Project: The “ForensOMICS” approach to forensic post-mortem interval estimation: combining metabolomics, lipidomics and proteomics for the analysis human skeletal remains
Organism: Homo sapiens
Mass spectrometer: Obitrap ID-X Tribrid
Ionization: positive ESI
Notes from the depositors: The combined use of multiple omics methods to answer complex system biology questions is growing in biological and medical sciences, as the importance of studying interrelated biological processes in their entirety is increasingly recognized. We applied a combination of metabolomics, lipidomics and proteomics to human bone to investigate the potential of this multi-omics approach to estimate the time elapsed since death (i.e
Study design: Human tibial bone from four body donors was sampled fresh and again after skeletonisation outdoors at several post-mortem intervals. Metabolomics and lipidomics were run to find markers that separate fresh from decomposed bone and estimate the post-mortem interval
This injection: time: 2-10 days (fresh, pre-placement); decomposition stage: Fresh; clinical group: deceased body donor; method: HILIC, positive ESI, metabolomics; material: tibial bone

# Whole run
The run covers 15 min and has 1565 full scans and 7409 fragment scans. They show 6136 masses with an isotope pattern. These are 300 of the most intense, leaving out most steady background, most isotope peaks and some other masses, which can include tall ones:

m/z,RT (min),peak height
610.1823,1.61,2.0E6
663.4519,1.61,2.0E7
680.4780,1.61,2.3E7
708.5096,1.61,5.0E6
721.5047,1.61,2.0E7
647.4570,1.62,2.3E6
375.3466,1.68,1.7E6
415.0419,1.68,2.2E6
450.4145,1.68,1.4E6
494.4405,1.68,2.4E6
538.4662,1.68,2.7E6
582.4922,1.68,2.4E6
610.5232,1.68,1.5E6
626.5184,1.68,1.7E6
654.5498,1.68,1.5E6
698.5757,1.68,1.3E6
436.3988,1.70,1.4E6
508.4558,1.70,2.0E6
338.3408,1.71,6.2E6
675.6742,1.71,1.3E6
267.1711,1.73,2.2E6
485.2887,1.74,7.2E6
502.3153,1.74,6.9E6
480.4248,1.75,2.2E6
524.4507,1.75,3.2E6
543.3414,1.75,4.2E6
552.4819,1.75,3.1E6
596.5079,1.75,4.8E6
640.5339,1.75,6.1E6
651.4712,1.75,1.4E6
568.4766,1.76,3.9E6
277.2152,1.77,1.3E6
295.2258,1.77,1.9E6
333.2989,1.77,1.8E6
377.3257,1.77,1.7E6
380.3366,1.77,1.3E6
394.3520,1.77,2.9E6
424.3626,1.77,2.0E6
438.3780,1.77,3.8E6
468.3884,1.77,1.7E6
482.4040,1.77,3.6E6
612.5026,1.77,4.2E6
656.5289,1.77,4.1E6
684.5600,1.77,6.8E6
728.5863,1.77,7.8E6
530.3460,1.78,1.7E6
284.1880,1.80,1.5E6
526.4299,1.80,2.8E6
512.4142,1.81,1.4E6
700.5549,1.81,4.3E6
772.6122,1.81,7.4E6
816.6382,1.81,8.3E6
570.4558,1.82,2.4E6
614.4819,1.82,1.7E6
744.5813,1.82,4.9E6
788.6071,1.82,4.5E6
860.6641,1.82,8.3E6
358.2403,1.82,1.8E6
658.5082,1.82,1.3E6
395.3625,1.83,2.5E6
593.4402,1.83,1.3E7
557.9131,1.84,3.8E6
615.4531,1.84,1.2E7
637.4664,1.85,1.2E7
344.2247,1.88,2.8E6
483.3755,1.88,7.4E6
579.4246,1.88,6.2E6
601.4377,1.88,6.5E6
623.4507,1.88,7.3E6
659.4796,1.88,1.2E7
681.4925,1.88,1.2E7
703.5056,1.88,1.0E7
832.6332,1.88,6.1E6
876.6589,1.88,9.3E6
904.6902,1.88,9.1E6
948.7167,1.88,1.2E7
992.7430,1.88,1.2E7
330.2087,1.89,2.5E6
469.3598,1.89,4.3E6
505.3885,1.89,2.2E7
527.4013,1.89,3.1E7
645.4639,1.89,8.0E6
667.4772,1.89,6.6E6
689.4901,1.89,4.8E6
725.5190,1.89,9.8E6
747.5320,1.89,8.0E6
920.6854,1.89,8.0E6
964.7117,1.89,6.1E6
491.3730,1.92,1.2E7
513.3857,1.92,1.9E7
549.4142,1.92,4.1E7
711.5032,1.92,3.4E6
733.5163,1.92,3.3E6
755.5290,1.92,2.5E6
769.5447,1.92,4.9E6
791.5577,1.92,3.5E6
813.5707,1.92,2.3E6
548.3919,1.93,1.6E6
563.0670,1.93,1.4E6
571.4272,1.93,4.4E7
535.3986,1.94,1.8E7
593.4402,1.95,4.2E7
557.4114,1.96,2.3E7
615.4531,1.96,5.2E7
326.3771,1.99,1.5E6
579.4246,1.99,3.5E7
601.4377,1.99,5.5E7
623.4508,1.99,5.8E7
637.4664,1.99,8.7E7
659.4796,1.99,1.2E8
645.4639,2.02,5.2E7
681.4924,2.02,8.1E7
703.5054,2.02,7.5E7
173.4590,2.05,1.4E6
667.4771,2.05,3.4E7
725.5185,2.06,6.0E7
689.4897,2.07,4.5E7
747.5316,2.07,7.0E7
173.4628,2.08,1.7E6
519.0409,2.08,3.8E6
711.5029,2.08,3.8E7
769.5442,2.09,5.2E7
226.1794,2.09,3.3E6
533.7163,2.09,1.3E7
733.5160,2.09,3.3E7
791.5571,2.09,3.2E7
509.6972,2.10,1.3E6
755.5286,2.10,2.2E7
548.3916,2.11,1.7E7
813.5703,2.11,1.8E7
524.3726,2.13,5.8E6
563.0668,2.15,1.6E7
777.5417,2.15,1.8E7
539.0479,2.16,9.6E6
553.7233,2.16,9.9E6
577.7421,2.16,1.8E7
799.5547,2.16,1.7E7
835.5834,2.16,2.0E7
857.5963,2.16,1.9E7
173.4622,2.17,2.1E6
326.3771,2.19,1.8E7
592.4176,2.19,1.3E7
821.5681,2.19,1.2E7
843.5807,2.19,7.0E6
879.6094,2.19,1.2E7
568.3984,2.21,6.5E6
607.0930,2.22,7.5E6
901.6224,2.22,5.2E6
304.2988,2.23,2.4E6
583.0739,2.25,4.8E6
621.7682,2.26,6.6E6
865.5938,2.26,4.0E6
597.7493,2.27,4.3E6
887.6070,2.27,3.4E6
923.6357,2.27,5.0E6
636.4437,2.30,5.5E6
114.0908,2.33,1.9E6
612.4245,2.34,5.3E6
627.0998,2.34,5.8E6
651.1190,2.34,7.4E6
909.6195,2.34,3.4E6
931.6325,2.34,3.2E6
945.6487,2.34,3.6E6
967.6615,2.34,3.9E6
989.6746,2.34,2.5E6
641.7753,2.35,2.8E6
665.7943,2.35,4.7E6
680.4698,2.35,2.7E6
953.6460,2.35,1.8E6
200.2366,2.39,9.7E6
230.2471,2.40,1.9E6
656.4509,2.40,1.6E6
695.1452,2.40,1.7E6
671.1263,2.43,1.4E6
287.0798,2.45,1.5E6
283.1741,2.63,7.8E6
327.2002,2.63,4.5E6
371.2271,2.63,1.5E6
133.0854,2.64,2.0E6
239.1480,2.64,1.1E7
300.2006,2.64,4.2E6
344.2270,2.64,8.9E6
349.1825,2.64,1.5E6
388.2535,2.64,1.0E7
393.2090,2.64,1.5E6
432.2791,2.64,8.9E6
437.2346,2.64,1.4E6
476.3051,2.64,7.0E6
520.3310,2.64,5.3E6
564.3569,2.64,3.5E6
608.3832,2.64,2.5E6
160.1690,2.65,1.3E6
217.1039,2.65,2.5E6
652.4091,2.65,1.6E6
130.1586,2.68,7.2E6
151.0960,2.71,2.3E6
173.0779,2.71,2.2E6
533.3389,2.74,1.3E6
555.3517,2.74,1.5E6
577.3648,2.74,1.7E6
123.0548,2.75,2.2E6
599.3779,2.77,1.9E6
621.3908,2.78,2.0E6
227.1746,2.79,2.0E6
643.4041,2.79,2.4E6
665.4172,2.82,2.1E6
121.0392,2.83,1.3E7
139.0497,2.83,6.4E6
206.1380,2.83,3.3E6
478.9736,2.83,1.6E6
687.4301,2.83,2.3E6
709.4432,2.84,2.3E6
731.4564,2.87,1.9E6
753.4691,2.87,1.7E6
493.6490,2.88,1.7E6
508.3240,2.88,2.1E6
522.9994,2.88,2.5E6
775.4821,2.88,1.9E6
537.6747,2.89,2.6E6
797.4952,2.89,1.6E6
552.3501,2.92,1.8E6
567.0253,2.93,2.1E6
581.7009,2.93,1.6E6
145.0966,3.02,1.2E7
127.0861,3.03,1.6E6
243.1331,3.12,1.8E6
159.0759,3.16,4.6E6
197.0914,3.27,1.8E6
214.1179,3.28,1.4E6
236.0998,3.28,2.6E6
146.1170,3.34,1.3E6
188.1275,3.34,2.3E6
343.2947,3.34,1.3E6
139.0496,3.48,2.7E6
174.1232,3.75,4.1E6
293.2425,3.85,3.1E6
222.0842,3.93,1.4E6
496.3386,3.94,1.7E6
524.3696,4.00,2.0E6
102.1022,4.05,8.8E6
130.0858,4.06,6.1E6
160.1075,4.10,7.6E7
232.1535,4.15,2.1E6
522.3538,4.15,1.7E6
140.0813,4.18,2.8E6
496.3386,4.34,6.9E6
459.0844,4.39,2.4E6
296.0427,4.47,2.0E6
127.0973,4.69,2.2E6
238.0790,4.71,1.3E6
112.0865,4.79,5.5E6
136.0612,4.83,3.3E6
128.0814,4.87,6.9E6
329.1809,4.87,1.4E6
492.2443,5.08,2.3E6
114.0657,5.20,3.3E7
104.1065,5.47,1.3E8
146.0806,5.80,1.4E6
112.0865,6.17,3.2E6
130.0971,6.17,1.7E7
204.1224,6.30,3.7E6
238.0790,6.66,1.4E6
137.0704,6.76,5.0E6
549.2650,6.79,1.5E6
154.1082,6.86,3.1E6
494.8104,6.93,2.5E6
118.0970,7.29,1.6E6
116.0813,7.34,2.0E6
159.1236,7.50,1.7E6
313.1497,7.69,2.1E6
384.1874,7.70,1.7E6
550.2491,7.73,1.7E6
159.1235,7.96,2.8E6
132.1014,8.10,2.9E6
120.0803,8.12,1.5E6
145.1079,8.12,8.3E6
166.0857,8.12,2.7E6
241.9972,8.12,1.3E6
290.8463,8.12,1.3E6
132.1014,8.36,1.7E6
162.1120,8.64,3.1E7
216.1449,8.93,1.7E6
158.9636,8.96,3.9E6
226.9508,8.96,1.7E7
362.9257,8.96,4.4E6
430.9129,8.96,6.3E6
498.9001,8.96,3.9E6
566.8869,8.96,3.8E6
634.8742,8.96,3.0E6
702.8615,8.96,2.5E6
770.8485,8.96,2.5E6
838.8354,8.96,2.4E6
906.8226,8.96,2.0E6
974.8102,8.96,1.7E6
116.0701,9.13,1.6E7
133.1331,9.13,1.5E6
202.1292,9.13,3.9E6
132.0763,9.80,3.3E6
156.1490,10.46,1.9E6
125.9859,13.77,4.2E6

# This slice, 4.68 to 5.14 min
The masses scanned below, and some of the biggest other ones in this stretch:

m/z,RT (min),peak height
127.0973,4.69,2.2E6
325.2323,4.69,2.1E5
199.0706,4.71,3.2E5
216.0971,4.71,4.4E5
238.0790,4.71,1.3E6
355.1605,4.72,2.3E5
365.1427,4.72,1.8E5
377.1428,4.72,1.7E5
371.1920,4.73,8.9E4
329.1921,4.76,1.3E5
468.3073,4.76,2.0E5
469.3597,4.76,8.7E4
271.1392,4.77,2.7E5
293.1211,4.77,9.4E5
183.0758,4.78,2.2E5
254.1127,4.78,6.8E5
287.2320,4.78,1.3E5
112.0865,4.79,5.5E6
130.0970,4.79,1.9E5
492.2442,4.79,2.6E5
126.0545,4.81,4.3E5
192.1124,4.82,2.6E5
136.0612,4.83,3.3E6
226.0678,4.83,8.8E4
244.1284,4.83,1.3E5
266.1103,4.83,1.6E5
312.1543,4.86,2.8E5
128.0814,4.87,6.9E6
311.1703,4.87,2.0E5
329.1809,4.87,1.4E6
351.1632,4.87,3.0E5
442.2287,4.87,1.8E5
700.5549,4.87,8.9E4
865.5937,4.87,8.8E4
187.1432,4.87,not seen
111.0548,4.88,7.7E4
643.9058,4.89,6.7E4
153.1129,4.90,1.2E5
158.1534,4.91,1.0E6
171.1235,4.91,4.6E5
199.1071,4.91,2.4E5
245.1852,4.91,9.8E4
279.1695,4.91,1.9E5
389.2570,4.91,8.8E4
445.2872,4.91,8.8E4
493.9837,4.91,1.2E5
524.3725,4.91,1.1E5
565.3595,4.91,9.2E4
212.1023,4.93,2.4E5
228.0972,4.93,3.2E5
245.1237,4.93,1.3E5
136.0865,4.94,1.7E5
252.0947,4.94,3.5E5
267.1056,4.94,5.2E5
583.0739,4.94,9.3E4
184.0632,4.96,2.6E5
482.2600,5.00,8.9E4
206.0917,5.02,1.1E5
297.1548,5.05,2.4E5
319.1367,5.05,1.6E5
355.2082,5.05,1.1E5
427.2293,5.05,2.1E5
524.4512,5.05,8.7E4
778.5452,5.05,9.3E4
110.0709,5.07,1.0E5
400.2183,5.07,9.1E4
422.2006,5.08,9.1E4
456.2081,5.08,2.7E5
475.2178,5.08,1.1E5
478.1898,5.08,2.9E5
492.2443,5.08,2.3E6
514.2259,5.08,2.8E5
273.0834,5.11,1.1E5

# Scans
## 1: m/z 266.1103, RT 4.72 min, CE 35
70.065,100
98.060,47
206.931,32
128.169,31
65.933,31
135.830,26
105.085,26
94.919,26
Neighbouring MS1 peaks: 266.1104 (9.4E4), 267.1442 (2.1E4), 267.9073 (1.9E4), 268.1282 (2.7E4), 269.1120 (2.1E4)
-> Composition C10H17N3NaO4+; not identified further. This ion alone may not settle the call. Some main peaks are unassigned, so the spectrum may be mixed.

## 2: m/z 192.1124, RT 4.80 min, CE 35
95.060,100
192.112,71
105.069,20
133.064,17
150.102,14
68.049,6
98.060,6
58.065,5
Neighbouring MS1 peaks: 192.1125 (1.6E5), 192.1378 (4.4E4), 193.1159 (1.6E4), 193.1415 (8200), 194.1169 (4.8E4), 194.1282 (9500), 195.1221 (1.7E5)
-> Ion C10H14N3O+, likely [M+H]+ of C10H13N3O; structure open.
Peak formulas, by exact mass:
58.065 C3H8N+ (C7H6N2O lost)
68.049 C4H6N+ (C6H8N2O lost)
95.060 C5H7N2+ (C5H7NO lost)
98.060 C5H8NO+ (C5H6N2 lost)
105.069 C8H9+ (C2H5N3O lost)
133.064 C9H9O+ (CH5N3 lost)
150.102 C8H12N3+ (C2H2O lost)
192.112 precursor
Candidates for C10H13N3O [M+H]+, with the chance of each:
N-[2-(1H-imidazol-5-yl)ethyl]pent-4-ynamide, C#CCCC(=O)NCCc1cnc[nH]1 (0.34)
3-[2-(1H-imidazol-5-yl)ethylamino]cyclopent-2-en-1-one, O=C1C=C(NCCc2cnc[nH]2)CC1 (0.08)
none of these (0.58)

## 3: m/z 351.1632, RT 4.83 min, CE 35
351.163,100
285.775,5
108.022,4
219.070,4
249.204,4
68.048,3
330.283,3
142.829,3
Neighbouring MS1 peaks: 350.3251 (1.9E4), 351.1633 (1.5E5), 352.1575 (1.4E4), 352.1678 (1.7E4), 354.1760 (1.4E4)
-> Composition C14H24N4NaO5+; not identified further. This ion alone may not settle the call.

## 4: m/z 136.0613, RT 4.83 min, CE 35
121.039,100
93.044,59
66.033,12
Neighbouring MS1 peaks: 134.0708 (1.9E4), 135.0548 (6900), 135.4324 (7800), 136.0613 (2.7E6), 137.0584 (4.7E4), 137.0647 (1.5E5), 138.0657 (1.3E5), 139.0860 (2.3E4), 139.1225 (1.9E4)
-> Composition C5H6N5+; not identified further.

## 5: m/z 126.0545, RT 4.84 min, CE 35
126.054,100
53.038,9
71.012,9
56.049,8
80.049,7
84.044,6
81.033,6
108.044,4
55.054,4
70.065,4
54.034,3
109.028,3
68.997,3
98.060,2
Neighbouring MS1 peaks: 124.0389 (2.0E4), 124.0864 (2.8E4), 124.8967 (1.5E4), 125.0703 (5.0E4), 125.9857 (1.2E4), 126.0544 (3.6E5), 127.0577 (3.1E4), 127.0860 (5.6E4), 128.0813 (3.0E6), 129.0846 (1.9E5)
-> Composition C6H8NO2+; not identified further.
Peak formulas, by exact mass:
53.038 C4H5+ (C2H3NO2 lost)
54.034 C3H4N+ (C3H4O2 lost)
55.054 C4H7+ (C2HNO2 lost)
56.049 C3H6N+ (C3H2O2 lost)
68.997 C3HO2+ (C3H7N lost)
70.065 C4H8N+ (C2O2 lost)
71.012 C3H3O2+ (C3H5N lost)
80.049 C5H6N+ (CH2O2 lost)
81.033 C5H5O+ (CH3NO lost)
84.044 C4H6NO+ (C2H2O lost)
98.060 C5H8NO+ (CO lost)
108.044 C6H6NO+ (H2O lost)
109.028 C6H5O2+ (NH3 lost)
126.054 precursor

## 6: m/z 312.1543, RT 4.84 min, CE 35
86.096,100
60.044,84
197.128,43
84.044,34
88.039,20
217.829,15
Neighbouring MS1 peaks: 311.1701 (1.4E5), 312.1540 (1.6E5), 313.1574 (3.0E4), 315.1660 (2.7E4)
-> Composition C14H22N3O5+; not identified further.
Peak formulas, by exact mass:
60.044 C2H6NO+
84.044 C4H6NO+
86.096 C5H12N+
88.039 C3H6NO2+
197.128 C10H17N2O2+ (C4H5NO3 lost)

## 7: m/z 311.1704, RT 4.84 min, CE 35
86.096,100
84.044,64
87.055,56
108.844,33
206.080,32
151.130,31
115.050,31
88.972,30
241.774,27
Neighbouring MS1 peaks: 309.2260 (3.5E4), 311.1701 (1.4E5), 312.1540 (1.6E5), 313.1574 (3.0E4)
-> Composition C14H23N4O4+; not identified further.
Peak formulas, by exact mass:
84.044 C4H6NO+
86.096 C5H12N+
87.055 C3H7N2O+
115.050 C4H7N2O2+ (C10H16N2O2 lost)
206.080 C11H12NO3+ (C3H11N3O lost)

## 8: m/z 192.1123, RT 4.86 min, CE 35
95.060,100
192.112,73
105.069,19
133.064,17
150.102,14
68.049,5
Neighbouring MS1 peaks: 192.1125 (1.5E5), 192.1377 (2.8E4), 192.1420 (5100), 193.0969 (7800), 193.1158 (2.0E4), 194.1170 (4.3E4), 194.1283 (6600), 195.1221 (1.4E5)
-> Ion C10H14N3O+, likely [M+H]+ of C10H13N3O; structure open.
Peak formulas, by exact mass:
68.049 C4H6N+ (C6H8N2O lost)
95.060 C5H7N2+ (C5H7NO lost)
105.069 C8H9+ (C2H5N3O lost)
133.064 C9H9O+ (CH5N3 lost)
150.102 C8H12N3+ (C2H2O lost)
192.112 precursor
Candidates for C10H13N3O [M+H]+, with the chance of each:
N-[2-(1H-imidazol-5-yl)ethyl]pent-4-ynamide, C#CCCC(=O)NCCc1cnc[nH]1 (0.34)
3-[2-(1H-imidazol-5-yl)ethylamino]cyclopent-2-en-1-one, O=C1C=C(NCCc2cnc[nH]2)CC1 (0.08)
none of these (0.58)

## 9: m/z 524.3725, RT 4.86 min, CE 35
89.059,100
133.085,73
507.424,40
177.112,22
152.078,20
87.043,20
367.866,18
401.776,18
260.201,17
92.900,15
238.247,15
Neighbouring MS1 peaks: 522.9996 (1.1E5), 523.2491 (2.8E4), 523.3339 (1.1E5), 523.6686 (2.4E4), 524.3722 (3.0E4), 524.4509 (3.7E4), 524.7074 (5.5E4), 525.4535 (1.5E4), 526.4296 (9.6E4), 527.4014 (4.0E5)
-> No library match. Formula: undetermined. The spectrum may be mixed.

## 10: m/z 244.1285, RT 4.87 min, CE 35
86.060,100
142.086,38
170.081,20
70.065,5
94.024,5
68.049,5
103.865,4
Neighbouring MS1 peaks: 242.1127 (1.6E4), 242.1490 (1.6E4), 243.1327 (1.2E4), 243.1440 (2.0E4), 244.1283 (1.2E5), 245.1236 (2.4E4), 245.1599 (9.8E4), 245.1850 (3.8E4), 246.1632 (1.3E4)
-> Ion C10H18N3O4+, likely [M+H]+ of C10H17N3O4; structure open.
Peak formulas, by exact mass:
68.049 C4H6N+ (C6H12N2O4 lost)
70.065 C4H8N+ (C6H10N2O4 lost)
86.060 C4H8NO+ (C6H10N2O3 lost)
142.086 C7H12NO2+ (C3H6N2O2 lost)
170.081 C8H12NO3+ (C2H6N2O lost)

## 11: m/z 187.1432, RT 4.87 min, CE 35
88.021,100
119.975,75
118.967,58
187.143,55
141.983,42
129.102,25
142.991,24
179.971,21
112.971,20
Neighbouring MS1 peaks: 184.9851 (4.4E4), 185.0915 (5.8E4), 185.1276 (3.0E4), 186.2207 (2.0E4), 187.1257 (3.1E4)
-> Tentative composition C9H19N2O2+. This scan alone may not settle the call. Some main peaks are unassigned, so the spectrum may be mixed.

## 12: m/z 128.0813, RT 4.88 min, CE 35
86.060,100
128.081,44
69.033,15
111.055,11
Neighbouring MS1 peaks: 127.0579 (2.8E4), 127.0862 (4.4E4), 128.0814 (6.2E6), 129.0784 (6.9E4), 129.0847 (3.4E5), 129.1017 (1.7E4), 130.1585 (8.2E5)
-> Composition C5H10N3O+; not identified further.
Peak formulas, by exact mass:
69.033 C4H5O+ (CH5N3 lost)
86.060 C4H8NO+ (CH2N2 lost)
111.055 C5H7N2O+ (NH3 lost)
128.081 precursor
Candidates, with the chance of each:
4-guanidinobutanoic acid, NC(N)=NCCCC(=O)O as [M+H-H2O]+ (0.07)
NC1=NCCCC(=O)N1 as [M+H]+ (in silico) (0.04)
none of these (0.89)

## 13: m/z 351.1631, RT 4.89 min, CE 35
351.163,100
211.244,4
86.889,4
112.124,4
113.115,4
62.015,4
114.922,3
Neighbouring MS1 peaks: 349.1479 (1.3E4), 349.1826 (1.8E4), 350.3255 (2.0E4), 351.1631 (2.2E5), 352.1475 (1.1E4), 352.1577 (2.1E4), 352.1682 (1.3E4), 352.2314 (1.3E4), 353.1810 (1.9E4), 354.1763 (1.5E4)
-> Composition C14H24N4NaO5+; not identified further. This ion alone may not settle the call.

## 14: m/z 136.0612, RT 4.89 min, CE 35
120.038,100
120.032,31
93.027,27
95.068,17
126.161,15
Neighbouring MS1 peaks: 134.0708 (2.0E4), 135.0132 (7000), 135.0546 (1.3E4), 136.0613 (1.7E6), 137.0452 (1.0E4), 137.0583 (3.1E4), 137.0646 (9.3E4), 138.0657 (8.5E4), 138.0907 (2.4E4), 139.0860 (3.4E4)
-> Composition C5H6N5+; not identified further. This scan alone may not settle the call. Some main peaks are unassigned, so the spectrum may be mixed.

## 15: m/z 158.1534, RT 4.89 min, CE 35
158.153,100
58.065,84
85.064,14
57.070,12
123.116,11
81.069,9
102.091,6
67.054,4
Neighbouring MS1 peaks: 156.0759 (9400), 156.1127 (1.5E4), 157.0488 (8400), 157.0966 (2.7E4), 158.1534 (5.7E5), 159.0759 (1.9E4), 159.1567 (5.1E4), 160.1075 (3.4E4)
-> [M+H]+ of C9H19NO, probably 2,2,6,6-Tetramethyl-4-piperidinol, CC1(C)CC(O)CC(C)(C)N1.
Peak formulas, by exact mass:
57.070 C4H9+ (C5H11NO lost)
58.065 C3H8N+ (C6H12O lost)
67.054 C5H7+
81.069 C6H9+
85.064 C5H9O+ (C4H11N lost)
102.091 C5H12NO+ (C4H8 lost)
123.116 C9H15+ (H2O + NH3 lost)
158.153 precursor
Candidates for C9H19NO [M+H]+, with the chance of each:
2,2,6,6-Tetramethyl-4-piperidinol, CC1(C)CC(O)CC(C)(C)N1 (0.76)
none of these (0.24)

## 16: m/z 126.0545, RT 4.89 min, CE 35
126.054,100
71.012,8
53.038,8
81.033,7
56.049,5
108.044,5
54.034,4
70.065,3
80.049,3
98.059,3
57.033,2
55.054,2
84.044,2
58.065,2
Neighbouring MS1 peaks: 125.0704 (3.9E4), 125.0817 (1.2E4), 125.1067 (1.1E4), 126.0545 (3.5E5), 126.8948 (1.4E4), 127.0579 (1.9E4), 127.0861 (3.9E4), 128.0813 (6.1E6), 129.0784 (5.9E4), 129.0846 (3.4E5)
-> Composition C6H8NO2+; not identified further.
Peak formulas, by exact mass:
53.038 C4H5+ (C2H3NO2 lost)
54.034 C3H4N+ (C3H4O2 lost)
55.054 C4H7+ (C2HNO2 lost)
56.049 C3H6N+ (C3H2O2 lost)
57.033 C3H5O+ (C3H3NO lost)
70.065 C4H8N+ (C2O2 lost)
71.012 C3H3O2+ (C3H5N lost)
80.049 C5H6N+ (CH2O2 lost)
81.033 C5H5O+ (CH3NO lost)
84.044 C4H6NO+ (C2H2O lost)
98.059 C5H8NO+ (CO lost)
108.044 C6H6NO+ (H2O lost)
126.054 precursor

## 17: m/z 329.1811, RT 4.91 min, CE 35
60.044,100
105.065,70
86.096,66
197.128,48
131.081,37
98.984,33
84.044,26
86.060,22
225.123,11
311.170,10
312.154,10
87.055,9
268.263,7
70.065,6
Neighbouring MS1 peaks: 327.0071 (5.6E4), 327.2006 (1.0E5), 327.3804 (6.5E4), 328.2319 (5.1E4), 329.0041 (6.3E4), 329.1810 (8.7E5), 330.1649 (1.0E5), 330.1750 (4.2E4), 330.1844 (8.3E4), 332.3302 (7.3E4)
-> Ion C14H25N4O5+, likely [M+H]+ of C14H24N4O5; structure open.
Peak formulas, by exact mass:
60.044 C2H6NO+
70.065 C4H8N+
84.044 C4H6NO+
86.060 C4H8NO+
86.096 C5H12N+
87.055 C3H7N2O+
105.065 C3H9N2O2+
131.081 C5H11N2O2+ (C9H14N2O3 lost)
197.128 C10H17N2O2+ (C4H8N2O3 lost)
225.123 C11H17N2O3+ (C3H8N2O2 lost)
311.170 C14H23N4O4+ (H2O lost)
312.154 C14H22N3O5+ (NH3 lost)
Candidates for C14H24N4O5 [M+H]+, with the chance of each:
CC(C)CC(NC(=O)C1CCC(=O)N1)C(=O)NC(CO)C(N)=O (in silico) (0.15)
none of these (0.85)

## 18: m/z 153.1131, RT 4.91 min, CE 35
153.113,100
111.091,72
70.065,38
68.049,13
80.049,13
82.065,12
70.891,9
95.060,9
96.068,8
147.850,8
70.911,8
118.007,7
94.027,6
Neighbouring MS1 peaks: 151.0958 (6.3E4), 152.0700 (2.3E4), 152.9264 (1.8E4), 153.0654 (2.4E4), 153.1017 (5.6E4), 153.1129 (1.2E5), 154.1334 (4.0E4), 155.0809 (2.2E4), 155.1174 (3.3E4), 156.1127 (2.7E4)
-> Composition C7H13N4+; not identified further.
Peak formulas, by exact mass:
68.049 C4H6N+ (C3H7N3 lost)
70.065 C4H8N+ (C3H5N3 lost)
80.049 C5H6N+ (C2H7N3 lost)
82.065 C5H8N+ (C2H5N3 lost)
95.060 C5H7N2+ (C2H6N2 lost)
111.091 C6H11N2+ (CH2N2 lost)
153.113 precursor

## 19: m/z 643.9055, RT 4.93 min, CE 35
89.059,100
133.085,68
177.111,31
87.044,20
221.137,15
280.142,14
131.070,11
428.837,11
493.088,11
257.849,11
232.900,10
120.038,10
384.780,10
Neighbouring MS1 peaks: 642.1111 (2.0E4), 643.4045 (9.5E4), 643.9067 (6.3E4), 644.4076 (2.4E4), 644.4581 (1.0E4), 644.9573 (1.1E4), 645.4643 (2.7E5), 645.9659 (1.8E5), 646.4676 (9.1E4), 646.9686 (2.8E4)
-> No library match. Formula: undetermined. The spectrum may be mixed.

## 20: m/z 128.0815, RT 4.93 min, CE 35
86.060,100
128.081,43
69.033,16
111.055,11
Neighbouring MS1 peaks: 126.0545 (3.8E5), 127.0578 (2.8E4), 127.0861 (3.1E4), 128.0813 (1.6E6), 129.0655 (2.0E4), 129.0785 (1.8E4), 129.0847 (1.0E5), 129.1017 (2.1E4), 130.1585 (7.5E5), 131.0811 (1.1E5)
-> Composition C5H10N3O+; not identified further.
Peak formulas, by exact mass:
69.033 C4H5O+ (CH5N3 lost)
86.060 C4H8NO+ (CH2N2 lost)
111.055 C5H7N2O+ (NH3 lost)
128.081 precursor
Candidates, with the chance of each:
4-guanidinobutanoic acid, NC(N)=NCCCC(=O)O as [M+H-H2O]+ (0.07)
NC1=NCCCC(=O)N1 as [M+H]+ (in silico) (0.04)
none of these (0.89)

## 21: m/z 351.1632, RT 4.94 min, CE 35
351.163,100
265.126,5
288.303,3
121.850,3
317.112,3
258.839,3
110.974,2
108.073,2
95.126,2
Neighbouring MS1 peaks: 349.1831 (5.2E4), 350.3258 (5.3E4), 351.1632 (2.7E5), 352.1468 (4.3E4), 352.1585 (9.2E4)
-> Elutes with scan 17, and the two masses fit one molecule, C14H24N4O5, as [M+H]+ there and [M+Na]+ here. That would make the ion C14H24N4NaO5+.

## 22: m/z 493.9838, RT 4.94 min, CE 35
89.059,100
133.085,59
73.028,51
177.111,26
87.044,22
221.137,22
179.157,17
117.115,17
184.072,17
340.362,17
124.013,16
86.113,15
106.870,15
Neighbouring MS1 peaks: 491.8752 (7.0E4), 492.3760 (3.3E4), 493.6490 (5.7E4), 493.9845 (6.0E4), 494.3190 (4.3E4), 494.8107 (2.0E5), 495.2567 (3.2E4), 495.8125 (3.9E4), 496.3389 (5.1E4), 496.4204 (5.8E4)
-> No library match. Formula: undetermined. The spectrum may be mixed.

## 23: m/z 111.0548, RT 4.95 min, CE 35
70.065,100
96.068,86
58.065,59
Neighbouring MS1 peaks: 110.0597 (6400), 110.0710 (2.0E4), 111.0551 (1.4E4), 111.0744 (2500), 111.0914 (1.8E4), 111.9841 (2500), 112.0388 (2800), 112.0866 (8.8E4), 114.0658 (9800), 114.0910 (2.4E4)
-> Appears at about the same time as scan 12, whose fragments include this mass, so it may be a piece broken off in the ion source. From this scan alone: Tentative composition C5H7N2O+. The spectrum may be mixed.

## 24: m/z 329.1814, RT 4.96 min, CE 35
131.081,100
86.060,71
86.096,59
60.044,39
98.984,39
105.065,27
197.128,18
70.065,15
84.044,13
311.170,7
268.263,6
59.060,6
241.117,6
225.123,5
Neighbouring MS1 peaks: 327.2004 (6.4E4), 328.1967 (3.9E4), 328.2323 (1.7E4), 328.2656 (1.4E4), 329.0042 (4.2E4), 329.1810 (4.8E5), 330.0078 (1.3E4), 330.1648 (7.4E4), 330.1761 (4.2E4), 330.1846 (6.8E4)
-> Ion C14H25N4O5+, likely [M+H]+ of C14H24N4O5; structure open.
Peak formulas, by exact mass:
59.060 C2H7N2+
60.044 C2H6NO+
70.065 C4H8N+
84.044 C4H6NO+
86.060 C4H8NO+
86.096 C5H12N+
105.065 C3H9N2O2+
131.081 C5H11N2O2+ (C9H14N2O3 lost)
197.128 C10H17N2O2+ (C4H8N2O3 lost)
241.117 C11H17N2O4+ (C3H8N2O lost)
311.170 C14H23N4O4+ (H2O lost)

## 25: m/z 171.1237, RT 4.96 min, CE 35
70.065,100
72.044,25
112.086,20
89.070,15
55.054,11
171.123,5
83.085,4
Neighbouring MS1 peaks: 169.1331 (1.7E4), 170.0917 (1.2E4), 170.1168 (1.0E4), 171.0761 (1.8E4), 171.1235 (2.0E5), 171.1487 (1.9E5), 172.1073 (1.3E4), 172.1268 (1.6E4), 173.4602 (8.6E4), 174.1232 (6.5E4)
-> Ion C7H15N4O+, likely [M+H]+ of C7H14N4O; structure open. The spectrum may be mixed.
Peak formulas, by exact mass:
55.054 C4H7+ (C3H8N4O lost)
70.065 C4H8N+ (C3H7N3O lost)
72.044 C3H6NO+ (C4H9N3 lost)
89.070 C3H9N2O+ (C4H6N2 lost)
112.086 C5H10N3+ (C2H5NO lost)
171.123 precursor
Candidates for C7H14N4O [M+H]+, with the chance of each:
CC(=O)NC1CCCN1C(=N)N (in silico) (0.14)
CC(=O)NCCC1CN=C(N)N1 (0.06)
CNC(=O)C1CCCN1C(=N)N (in silico) (0.03)
N=C(N)N1CCCC1CC(N)=O (in silico) (0.03)
none of these (0.74)

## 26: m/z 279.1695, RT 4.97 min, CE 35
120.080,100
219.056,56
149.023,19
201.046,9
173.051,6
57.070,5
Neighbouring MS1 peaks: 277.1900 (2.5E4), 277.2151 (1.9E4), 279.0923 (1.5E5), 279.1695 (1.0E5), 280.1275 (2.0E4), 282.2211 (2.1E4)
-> Tentative composition C15H23N2O3+. The spectrum may be mixed.
Peak formulas, by exact mass:
57.070 C4H9+
120.080 C8H10N+ (C7H13NO3 lost)
149.023 C8H5O3+ (C7H18N2 lost)

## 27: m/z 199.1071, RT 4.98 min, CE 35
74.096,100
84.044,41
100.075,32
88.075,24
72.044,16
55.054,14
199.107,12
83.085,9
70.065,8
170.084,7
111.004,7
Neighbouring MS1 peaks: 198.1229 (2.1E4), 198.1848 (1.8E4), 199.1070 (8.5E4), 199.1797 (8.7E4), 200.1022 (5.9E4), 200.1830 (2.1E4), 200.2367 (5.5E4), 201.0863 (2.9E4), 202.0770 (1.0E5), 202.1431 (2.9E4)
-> Composition C9H15N2O3+; not identified further.
Peak formulas, by exact mass:
55.054 C4H7+ (C5H8N2O3 lost)
70.065 C4H8N+ (C5H7NO3 lost)
72.044 C3H6NO+ (C6H9NO2 lost)
74.096 C4H12N+ (C5H3NO3 lost)
83.085 C6H11+ (C3H4N2O3 lost)
84.044 C4H6NO+ (C5H9NO2 lost)
88.075 C4H10NO+ (C5H5NO2 lost)
100.075 C5H10NO+ (C4H5NO2 lost)
199.107 precursor
Candidates for C9H14N2O3 [M+H]+, with the chance of each:
5-(morpholine-4-carbonyl)pyrrolidin-2-one, O=C1CCC(C(=O)N2CCOCC2)N1 (0.46)
5-(oxazinane-2-carbonyl)pyrrolidin-2-one, O=C1CCC(C(=O)N2CCCCO2)N1 (0.06)
none of these (0.48)

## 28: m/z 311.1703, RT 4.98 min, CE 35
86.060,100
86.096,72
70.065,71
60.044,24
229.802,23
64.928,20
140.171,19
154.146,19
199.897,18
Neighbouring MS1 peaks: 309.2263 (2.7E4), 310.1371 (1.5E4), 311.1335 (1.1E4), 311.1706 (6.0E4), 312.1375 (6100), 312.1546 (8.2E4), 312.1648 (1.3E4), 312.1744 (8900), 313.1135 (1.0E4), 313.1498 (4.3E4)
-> Tentative composition C14H23N4O4+.
Peak formulas, by exact mass:
60.044 C2H6NO+
70.065 C4H8N+
86.060 C4H8NO+
86.096 C5H12N+

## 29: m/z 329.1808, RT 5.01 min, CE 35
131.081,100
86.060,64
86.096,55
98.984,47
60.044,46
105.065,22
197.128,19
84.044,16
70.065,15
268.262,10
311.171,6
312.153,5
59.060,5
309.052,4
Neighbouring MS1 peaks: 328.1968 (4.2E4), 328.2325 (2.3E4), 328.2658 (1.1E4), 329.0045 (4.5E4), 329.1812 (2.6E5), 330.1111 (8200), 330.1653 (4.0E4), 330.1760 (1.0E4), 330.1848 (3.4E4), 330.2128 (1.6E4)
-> Ion C14H25N4O5+, likely [M+H]+ of C14H24N4O5; structure open.
Peak formulas, by exact mass:
59.060 C2H7N2+
60.044 C2H6NO+
70.065 C4H8N+
84.044 C4H6NO+
86.060 C4H8NO+
86.096 C5H12N+
105.065 C3H9N2O2+
131.081 C5H11N2O2+ (C9H14N2O3 lost)
197.128 C10H17N2O2+ (C4H8N2O3 lost)
311.171 C14H23N4O4+ (H2O lost)
312.153 C14H22N3O5+ (NH3 lost)

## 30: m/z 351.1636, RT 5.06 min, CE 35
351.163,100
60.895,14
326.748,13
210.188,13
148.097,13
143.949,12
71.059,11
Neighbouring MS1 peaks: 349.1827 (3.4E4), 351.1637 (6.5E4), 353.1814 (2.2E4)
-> Comes out with scan 17, and the two masses fit one molecule, C14H24N4O5, as [M+H]+ there and [M+Na]+ here. That would make the ion C14H24N4NaO5+.

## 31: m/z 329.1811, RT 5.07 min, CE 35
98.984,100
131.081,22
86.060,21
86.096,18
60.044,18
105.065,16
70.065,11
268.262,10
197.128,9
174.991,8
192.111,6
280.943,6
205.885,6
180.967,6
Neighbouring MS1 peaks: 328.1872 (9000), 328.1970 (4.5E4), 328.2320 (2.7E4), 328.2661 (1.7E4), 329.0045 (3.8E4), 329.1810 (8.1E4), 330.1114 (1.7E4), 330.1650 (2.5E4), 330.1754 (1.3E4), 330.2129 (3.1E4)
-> Ion C14H25N4O5+, likely [M+H]+ of C14H24N4O5; structure open. This scan alone may not settle the call.
Peak formulas, by exact mass:
60.044 C2H6NO+
70.065 C4H8N+
86.060 C4H8NO+
86.096 C5H12N+
105.065 C3H9N2O2+
131.081 C5H11N2O2+ (C9H14N2O3 lost)
197.128 C10H17N2O2+ (C4H8N2O3 lost)

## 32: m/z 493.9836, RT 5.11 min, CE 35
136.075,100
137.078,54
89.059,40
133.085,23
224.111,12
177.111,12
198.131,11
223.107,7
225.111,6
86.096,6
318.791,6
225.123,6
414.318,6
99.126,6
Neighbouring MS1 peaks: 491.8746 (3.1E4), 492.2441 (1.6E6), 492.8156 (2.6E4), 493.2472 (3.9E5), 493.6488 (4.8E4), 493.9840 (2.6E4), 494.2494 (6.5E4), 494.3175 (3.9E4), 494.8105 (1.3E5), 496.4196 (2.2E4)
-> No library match. Formula: undetermined. The spectrum may be mixed.

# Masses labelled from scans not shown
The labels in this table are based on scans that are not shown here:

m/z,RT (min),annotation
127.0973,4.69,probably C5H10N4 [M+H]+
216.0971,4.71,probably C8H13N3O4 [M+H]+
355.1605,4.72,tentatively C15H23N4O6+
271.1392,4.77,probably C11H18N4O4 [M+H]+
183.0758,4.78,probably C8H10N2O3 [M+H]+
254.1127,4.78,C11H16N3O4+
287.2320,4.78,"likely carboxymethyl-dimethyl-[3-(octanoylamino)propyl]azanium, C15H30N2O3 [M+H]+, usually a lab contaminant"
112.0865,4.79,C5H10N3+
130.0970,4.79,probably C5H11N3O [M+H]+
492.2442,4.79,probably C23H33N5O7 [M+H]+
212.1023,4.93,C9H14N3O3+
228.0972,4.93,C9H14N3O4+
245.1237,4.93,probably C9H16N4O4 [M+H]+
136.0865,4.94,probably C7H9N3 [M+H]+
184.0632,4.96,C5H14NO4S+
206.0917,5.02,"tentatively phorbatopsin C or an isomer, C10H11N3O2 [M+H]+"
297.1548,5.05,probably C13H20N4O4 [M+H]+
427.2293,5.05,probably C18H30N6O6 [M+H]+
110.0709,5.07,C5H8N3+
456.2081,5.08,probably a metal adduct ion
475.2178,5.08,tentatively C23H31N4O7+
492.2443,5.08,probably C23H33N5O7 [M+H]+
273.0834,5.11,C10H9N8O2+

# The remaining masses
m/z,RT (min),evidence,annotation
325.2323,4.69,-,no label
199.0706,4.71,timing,probably [M+H-NH3]+ of the molecule that gives 216.0971 (C8H13N3O4)
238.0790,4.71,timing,probably [M+Na]+ of the molecule that gives 216.0971 (C8H13N3O4)
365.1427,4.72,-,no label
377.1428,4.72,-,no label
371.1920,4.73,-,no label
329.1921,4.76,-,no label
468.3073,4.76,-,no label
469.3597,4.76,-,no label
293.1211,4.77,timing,probably [M+Na]+ of the molecule that gives 271.1392 (C11H18N4O4)
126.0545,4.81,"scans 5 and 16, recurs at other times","C6H8NO2+ (perhaps background, or a peak's tail)"
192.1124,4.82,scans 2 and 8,probably C10H13N3O [M+H]+
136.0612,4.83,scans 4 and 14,probably C5H6N5+
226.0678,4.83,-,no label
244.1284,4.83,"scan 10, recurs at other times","probably C10H17N3O4 [M+H]+ (perhaps background, or a peak's tail)"
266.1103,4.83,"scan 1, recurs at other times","probably C10H17N3NaO4+ (the spectrum may be mixed) (perhaps background, or a peak's tail)"
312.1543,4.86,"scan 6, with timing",probably [M+H-NH3]+ of the molecule that gives 329.1809 (C14H24N4O5)
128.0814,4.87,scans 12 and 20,C5H10N3O+
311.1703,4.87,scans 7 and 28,C14H23N4O4+
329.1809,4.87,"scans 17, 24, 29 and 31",probably C14H24N4O5 [M+H]+
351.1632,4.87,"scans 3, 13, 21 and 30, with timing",probably [M+Na]+ of the molecule that gives 329.1809 (C14H24N4O5)
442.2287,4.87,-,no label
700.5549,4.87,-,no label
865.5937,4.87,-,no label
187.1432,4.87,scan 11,"tentatively C9H19N2O2+ (the spectrum may be mixed) (not in the survey scan, so doubtful)"
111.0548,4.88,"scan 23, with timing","C5H7N2O+, probably an in-source fragment of the molecule that gives 128.0814 (C5H10N3O+)"
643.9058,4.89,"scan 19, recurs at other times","no label (perhaps background, or a peak's tail)"
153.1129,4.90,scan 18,C7H13N4+
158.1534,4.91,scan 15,"likely 2,2,6,6-Tetramethyl-4-piperidinol, C9H19NO [M+H]+, usually a lab contaminant"
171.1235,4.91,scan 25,probably C7H14N4O [M+H]+ (the spectrum may be mixed)
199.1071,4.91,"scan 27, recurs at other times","C9H15N2O3+ (perhaps background, or a peak's tail)"
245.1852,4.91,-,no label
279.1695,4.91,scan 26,tentatively C15H23N2O3+ (the spectrum may be mixed)
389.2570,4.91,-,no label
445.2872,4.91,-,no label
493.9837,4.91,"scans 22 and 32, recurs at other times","no label (perhaps background, or a peak's tail)"
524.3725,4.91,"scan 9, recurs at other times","no label (perhaps background, or a peak's tail)"
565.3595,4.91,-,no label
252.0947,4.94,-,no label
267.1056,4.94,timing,probably [M+Na]+ of the molecule that gives 245.1237 (C9H16N4O4)
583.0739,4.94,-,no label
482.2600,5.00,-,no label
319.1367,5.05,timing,probably [M+Na]+ of the molecule that gives 297.1548 (C13H20N4O4)
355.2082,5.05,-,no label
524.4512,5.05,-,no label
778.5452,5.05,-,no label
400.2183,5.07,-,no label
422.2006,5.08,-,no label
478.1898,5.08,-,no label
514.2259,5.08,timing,probably [M+Na]+ of the molecule that gives 492.2443 (C23H33N5O7)

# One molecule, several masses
- At 4.71 min, 3 masses probably come from one molecule, C8H13N3O4: 216.0971 [M+H]+, 238.0790 [M+Na]+ and 199.0706 [M+H-NH3]+.
- At 4.77 min, 2 masses probably come from one molecule, C11H18N4O4: 271.1392 [M+H]+ and 293.1211 [M+Na]+.
- At 4.87 min, 3 masses probably come from one molecule, C14H24N4O5: 329.1809 [M+H]+, 351.1632 [M+Na]+ and 312.1543 [M+H-NH3]+.
- At 4.93 min, 2 masses probably come from one molecule, C9H16N4O4: 245.1237 [M+H]+ and 267.1056 [M+Na]+.
- At 5.05 min, 2 masses probably come from one molecule, C13H20N4O4: 297.1548 [M+H]+ and 319.1367 [M+Na]+.
- At 5.08 min, 2 masses probably come from one molecule, C23H33N5O7: 492.2443 [M+H]+ and 514.2259 [M+Na]+.